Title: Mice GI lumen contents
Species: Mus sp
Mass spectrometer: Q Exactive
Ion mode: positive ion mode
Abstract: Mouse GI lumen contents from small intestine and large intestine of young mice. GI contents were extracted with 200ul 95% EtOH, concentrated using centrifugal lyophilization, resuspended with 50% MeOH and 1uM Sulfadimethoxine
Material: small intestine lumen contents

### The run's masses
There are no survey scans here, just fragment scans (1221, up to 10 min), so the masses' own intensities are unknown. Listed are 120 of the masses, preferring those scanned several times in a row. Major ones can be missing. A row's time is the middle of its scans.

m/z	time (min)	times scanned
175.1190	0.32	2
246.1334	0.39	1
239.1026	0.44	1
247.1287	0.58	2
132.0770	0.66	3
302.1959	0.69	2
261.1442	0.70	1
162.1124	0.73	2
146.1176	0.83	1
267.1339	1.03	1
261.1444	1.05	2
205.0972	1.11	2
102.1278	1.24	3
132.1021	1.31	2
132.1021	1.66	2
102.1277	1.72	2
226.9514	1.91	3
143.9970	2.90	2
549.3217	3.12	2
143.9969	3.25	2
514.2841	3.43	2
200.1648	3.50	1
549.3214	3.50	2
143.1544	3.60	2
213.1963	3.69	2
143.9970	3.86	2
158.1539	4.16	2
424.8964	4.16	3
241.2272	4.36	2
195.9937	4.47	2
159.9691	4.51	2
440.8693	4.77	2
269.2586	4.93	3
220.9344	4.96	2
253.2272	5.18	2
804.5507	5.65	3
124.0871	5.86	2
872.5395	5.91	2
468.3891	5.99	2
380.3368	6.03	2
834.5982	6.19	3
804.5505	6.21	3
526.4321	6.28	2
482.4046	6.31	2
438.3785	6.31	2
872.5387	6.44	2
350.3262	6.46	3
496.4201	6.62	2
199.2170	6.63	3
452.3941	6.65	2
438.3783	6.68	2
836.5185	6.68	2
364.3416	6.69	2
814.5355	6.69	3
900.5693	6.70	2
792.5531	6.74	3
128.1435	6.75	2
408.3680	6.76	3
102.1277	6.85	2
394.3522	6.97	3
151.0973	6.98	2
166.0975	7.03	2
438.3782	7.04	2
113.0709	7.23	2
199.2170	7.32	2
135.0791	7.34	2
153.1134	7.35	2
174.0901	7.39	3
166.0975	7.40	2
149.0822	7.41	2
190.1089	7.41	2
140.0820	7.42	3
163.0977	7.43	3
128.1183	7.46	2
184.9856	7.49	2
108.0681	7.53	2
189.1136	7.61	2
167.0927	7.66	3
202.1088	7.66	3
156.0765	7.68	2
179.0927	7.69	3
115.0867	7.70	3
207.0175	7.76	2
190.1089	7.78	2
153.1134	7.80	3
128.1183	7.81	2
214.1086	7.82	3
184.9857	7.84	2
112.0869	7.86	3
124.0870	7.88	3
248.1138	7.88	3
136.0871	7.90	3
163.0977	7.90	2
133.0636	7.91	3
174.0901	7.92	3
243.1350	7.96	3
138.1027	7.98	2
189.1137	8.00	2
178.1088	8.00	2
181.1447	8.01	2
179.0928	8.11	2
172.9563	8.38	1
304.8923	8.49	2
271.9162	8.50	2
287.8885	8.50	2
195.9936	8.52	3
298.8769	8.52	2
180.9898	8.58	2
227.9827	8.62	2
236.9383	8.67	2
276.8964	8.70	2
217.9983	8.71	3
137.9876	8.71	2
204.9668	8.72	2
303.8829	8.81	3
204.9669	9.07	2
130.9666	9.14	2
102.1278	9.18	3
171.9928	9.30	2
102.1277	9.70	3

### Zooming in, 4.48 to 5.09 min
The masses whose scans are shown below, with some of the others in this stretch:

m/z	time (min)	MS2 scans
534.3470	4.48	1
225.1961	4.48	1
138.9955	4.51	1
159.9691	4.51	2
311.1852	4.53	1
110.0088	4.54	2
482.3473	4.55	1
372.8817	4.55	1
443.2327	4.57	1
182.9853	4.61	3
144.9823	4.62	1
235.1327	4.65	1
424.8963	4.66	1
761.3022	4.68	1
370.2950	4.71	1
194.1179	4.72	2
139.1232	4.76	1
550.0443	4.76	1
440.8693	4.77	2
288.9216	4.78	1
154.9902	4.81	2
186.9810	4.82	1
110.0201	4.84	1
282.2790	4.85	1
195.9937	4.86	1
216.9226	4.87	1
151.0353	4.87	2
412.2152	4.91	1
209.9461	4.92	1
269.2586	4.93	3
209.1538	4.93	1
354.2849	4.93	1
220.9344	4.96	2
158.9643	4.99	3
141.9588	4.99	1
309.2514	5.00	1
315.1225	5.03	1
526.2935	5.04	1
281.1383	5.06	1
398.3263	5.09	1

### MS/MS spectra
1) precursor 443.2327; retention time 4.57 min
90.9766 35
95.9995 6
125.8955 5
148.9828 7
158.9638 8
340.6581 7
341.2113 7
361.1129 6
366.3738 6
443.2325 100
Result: Best ion formula, uncertain: C28H31N2O3+.

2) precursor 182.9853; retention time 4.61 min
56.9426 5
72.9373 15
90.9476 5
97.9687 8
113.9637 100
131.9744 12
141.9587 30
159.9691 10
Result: Reads as inorganic or metal-containing ion. Estimated probability 0.80.

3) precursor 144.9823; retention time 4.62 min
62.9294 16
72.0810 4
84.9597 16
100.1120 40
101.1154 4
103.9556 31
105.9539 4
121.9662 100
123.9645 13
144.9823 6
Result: Reads as inorganic or metal-containing ion. Estimated probability 0.80.

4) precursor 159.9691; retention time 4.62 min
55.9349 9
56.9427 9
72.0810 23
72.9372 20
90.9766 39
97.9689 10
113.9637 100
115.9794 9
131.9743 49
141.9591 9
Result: Reads as inorganic or metal-containing ion. Estimated probability 0.80.

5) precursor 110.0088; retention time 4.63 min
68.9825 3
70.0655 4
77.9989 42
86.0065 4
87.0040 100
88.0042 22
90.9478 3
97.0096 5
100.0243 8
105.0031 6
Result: Likely magnesium adduct ion: MgC3H4NO2+. Estimated probability 0.94.

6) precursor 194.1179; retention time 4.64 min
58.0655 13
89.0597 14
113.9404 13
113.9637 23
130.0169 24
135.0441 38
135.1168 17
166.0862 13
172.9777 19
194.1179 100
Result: Best ion formula, uncertain: C11H16NO2+.

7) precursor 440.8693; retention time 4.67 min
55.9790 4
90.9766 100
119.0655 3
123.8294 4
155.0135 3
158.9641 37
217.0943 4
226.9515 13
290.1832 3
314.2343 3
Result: Reads as inorganic or metal-containing ion. Estimated probability 0.80.

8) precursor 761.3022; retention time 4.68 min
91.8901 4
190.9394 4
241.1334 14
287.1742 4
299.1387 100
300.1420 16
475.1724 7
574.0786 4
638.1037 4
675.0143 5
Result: [M+H]+ of C39H44N4O12; a weak lead is Bilirubin glucuronide, C=CC1=C(C)C(=Cc2[nH]c(Cc3[nH]c(C=C4NC(=O)C(C)=C4C=C)c(C)c3CCC(=O)O)c(CCC(=O)OC3OC(C(=O)O)C(O)C(O)C3O)c2C)NC1=O or something close to it. Estimated probability 0.52. Class: Tetrapyrroles and derivatives.
Peak formulas, by exact mass: 241.1334 C15H17N2O+; 299.1387 C17H19N2O3+; 475.1724 C23H27N2O9+
Structure candidates for C39H44N4O12 [M+H]+, most likely first: Bilirubin glucuronide, C=CC1=C(C)C(=Cc2[nH]c(Cc3[nH]c(C=C4NC(=O)C(C)=C4C=C)c(C)c3CCC(=O)O)c(CCC(=O)OC3OC(C(=O)O)C(O)C(O)C3O)c2C)NC1=O 0.23; mono(glucosyluronic acid)bilirubin, C=CC1=C(C)C(=Cc2[nH]c(Cc3[nH]c(C=C4NC(=O)C(C)=C4C=C)c(C)c3CCC(=O)OC3OC(C(=O)O)C(O)C(O)C3O)c(CCC(=O)O)c2C)NC1=O 0.21; C=CC1=C(C)C(=Cc2[nH]c(Cc3[nH]c(C=C4NC(=O)C(C)=C4C=C)c(C)c3CCC(=O)O)c(CCC(=O)OC3C(O)C(O)OC(C(=O)O)C3O)c2C)NC1=O 0.03; C=CC1=C(C)C(=Cc2[nH]c(Cc3[nH]c(C=C4NC(=O)C(C)=C4C=C)c(C)c3CCC(=O)O)c(CCC(=O)OC3C(O)OC(C(=O)O)C(O)C3O)c2C)NC1=O 0.03; not listed 0.50

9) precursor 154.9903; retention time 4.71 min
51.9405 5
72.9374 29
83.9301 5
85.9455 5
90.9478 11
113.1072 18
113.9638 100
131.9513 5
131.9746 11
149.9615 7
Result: Reads as inorganic or metal-containing ion. Estimated probability 0.80.

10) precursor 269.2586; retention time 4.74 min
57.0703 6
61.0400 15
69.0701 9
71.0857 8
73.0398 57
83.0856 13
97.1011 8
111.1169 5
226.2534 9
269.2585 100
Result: C16H33N2O+; most likely C16H32N2O as [M+H]+. No structure assigned. Estimated probability 0.81.
Peak formulas, by exact mass: 57.0703 C4H9+; 69.0701 C5H9+; 71.0857 C5H11+; 73.0398 C2H5N2O+; 83.0856 C6H11+; 97.1011 C7H13+; 111.1169 C8H15+; 226.2534 C15H32N+ (HNCO lost); 269.2585 C16H33N2O+ (precursor)

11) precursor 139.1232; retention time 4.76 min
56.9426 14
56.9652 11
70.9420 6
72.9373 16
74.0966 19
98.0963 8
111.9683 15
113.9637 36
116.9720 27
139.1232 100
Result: Best ion formula, uncertain: C8H15N2+. The call may need more than this one scan.

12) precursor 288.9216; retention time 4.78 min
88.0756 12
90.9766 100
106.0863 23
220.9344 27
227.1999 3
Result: Reads as inorganic or metal-containing ion. Estimated probability 0.80.

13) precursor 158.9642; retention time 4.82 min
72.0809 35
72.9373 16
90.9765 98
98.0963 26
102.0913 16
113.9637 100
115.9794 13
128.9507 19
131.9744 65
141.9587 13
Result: Reads as salt cluster ion. Estimated probability 0.80.

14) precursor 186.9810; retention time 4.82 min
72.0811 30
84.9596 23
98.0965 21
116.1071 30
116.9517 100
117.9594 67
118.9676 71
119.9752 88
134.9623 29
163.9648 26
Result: Reads as inorganic or metal-containing ion. Estimated probability 0.80.

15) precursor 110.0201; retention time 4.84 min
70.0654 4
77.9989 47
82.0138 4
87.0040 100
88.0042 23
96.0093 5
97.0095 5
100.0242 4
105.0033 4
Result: Reads as inorganic or metal-containing ion. Estimated probability 0.91.

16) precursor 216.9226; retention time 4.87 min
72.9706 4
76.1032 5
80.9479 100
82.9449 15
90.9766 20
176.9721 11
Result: Likely salt cluster ion: C2O2ClF3Na3+. Estimated probability 0.97.

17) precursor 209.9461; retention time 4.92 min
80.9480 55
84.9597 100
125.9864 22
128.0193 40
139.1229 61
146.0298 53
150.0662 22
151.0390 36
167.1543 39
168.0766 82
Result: Formula: undetermined. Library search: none.

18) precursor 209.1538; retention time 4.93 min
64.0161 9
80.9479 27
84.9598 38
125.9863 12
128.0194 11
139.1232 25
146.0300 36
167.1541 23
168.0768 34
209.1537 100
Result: Small ions: 167.1541 C10H19N2+, 139.1232 C8H15N2+. Formula: undetermined. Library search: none.

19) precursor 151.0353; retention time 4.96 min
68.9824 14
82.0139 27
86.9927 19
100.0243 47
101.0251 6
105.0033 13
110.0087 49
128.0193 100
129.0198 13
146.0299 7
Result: Likely magnesium adduct ion: MgC5H7N2O2+. Estimated probability 0.79.

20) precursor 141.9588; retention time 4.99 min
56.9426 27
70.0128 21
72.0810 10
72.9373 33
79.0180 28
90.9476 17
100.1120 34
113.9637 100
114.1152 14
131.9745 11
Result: Reads as inorganic or metal-containing ion. A better scan would help confirm this. Estimated probability 0.78.

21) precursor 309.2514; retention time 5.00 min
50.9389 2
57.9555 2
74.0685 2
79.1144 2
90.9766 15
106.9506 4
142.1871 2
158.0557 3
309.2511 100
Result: Best ion formula, uncertain: C16H34N2NaO2+. Another ion of the same compound would help confirm this.

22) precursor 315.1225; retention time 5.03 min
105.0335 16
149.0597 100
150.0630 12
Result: [M+H]+ of C18H18O5, probably Diethylene glycol dibenzoate, O=C(OCCOCCOC(=O)c1ccccc1)c1ccccc1. Estimated probability 0.84.
Peak formulas, by exact mass: 105.0335 C7H5O+ benzoyl; 149.0597 C9H9O2+
Structure candidates for C18H18O5 [M+H]+, most likely first: Diethylene glycol dibenzoate, O=C(OCCOCCOC(=O)c1ccccc1)c1ccccc1 0.84; not listed 0.16

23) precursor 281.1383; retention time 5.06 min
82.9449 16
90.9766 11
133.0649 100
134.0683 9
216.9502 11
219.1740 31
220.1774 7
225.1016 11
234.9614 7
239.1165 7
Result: Best ion formula, uncertain: C15H21O5+. Estimated probability 0.59.
Peak formulas, by exact mass: 133.0649 C9H9O+

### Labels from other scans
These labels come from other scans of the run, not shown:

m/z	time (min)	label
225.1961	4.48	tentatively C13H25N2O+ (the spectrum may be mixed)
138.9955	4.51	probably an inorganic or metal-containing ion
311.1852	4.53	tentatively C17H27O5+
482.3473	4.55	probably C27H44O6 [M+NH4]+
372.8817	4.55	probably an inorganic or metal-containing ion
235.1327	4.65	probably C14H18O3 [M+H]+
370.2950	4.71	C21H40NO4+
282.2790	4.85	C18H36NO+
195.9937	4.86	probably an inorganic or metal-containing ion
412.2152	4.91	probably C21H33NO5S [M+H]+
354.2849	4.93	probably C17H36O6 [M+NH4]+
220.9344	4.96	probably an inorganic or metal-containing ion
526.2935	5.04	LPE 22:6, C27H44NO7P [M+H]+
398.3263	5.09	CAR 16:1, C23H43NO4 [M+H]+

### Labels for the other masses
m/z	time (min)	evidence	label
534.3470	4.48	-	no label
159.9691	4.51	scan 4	probably an inorganic or metal-containing ion
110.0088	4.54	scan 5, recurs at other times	probably a magnesium adduct ion (perhaps background, or a peak's tail)
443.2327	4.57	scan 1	tentatively C28H31N2O3+
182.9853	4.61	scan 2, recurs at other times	probably an inorganic or metal-containing ion (perhaps background, or a peak's tail)
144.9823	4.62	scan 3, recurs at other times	probably an inorganic or metal-containing ion (perhaps background, or a peak's tail)
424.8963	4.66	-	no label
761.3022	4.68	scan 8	tentatively Bilirubin glucuronide or an isomer, C39H44N4O12 [M+H]+
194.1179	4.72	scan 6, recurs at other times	tentatively C11H16NO2+ (perhaps background, or a peak's tail)
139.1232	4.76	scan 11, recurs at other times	tentatively C8H15N2+ (perhaps background, or a peak's tail)
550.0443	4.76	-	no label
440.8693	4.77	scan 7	probably an inorganic or metal-containing ion
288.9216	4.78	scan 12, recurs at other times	probably an inorganic or metal-containing ion (perhaps background, or a peak's tail)
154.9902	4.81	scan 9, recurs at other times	probably an inorganic or metal-containing ion (perhaps background, or a peak's tail)
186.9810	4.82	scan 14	probably an inorganic or metal-containing ion
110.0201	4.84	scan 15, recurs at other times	probably an inorganic or metal-containing ion (perhaps background, or a peak's tail)
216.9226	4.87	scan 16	probably a salt cluster ion
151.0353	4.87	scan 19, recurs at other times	probably a magnesium adduct ion (perhaps background, or a peak's tail)
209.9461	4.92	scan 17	no label
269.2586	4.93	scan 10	probably C16H32N2O [M+H]+
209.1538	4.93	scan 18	no label
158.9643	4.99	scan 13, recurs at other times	probably a salt cluster ion (perhaps background, or a peak's tail)
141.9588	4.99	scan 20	probably an inorganic or metal-containing ion
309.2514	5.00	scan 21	tentatively C16H34N2NaO2+
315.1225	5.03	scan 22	likely Diethylene glycol dibenzoate, C18H18O5 [M+H]+, usually a lab contaminant
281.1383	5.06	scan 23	tentatively C15H21O5+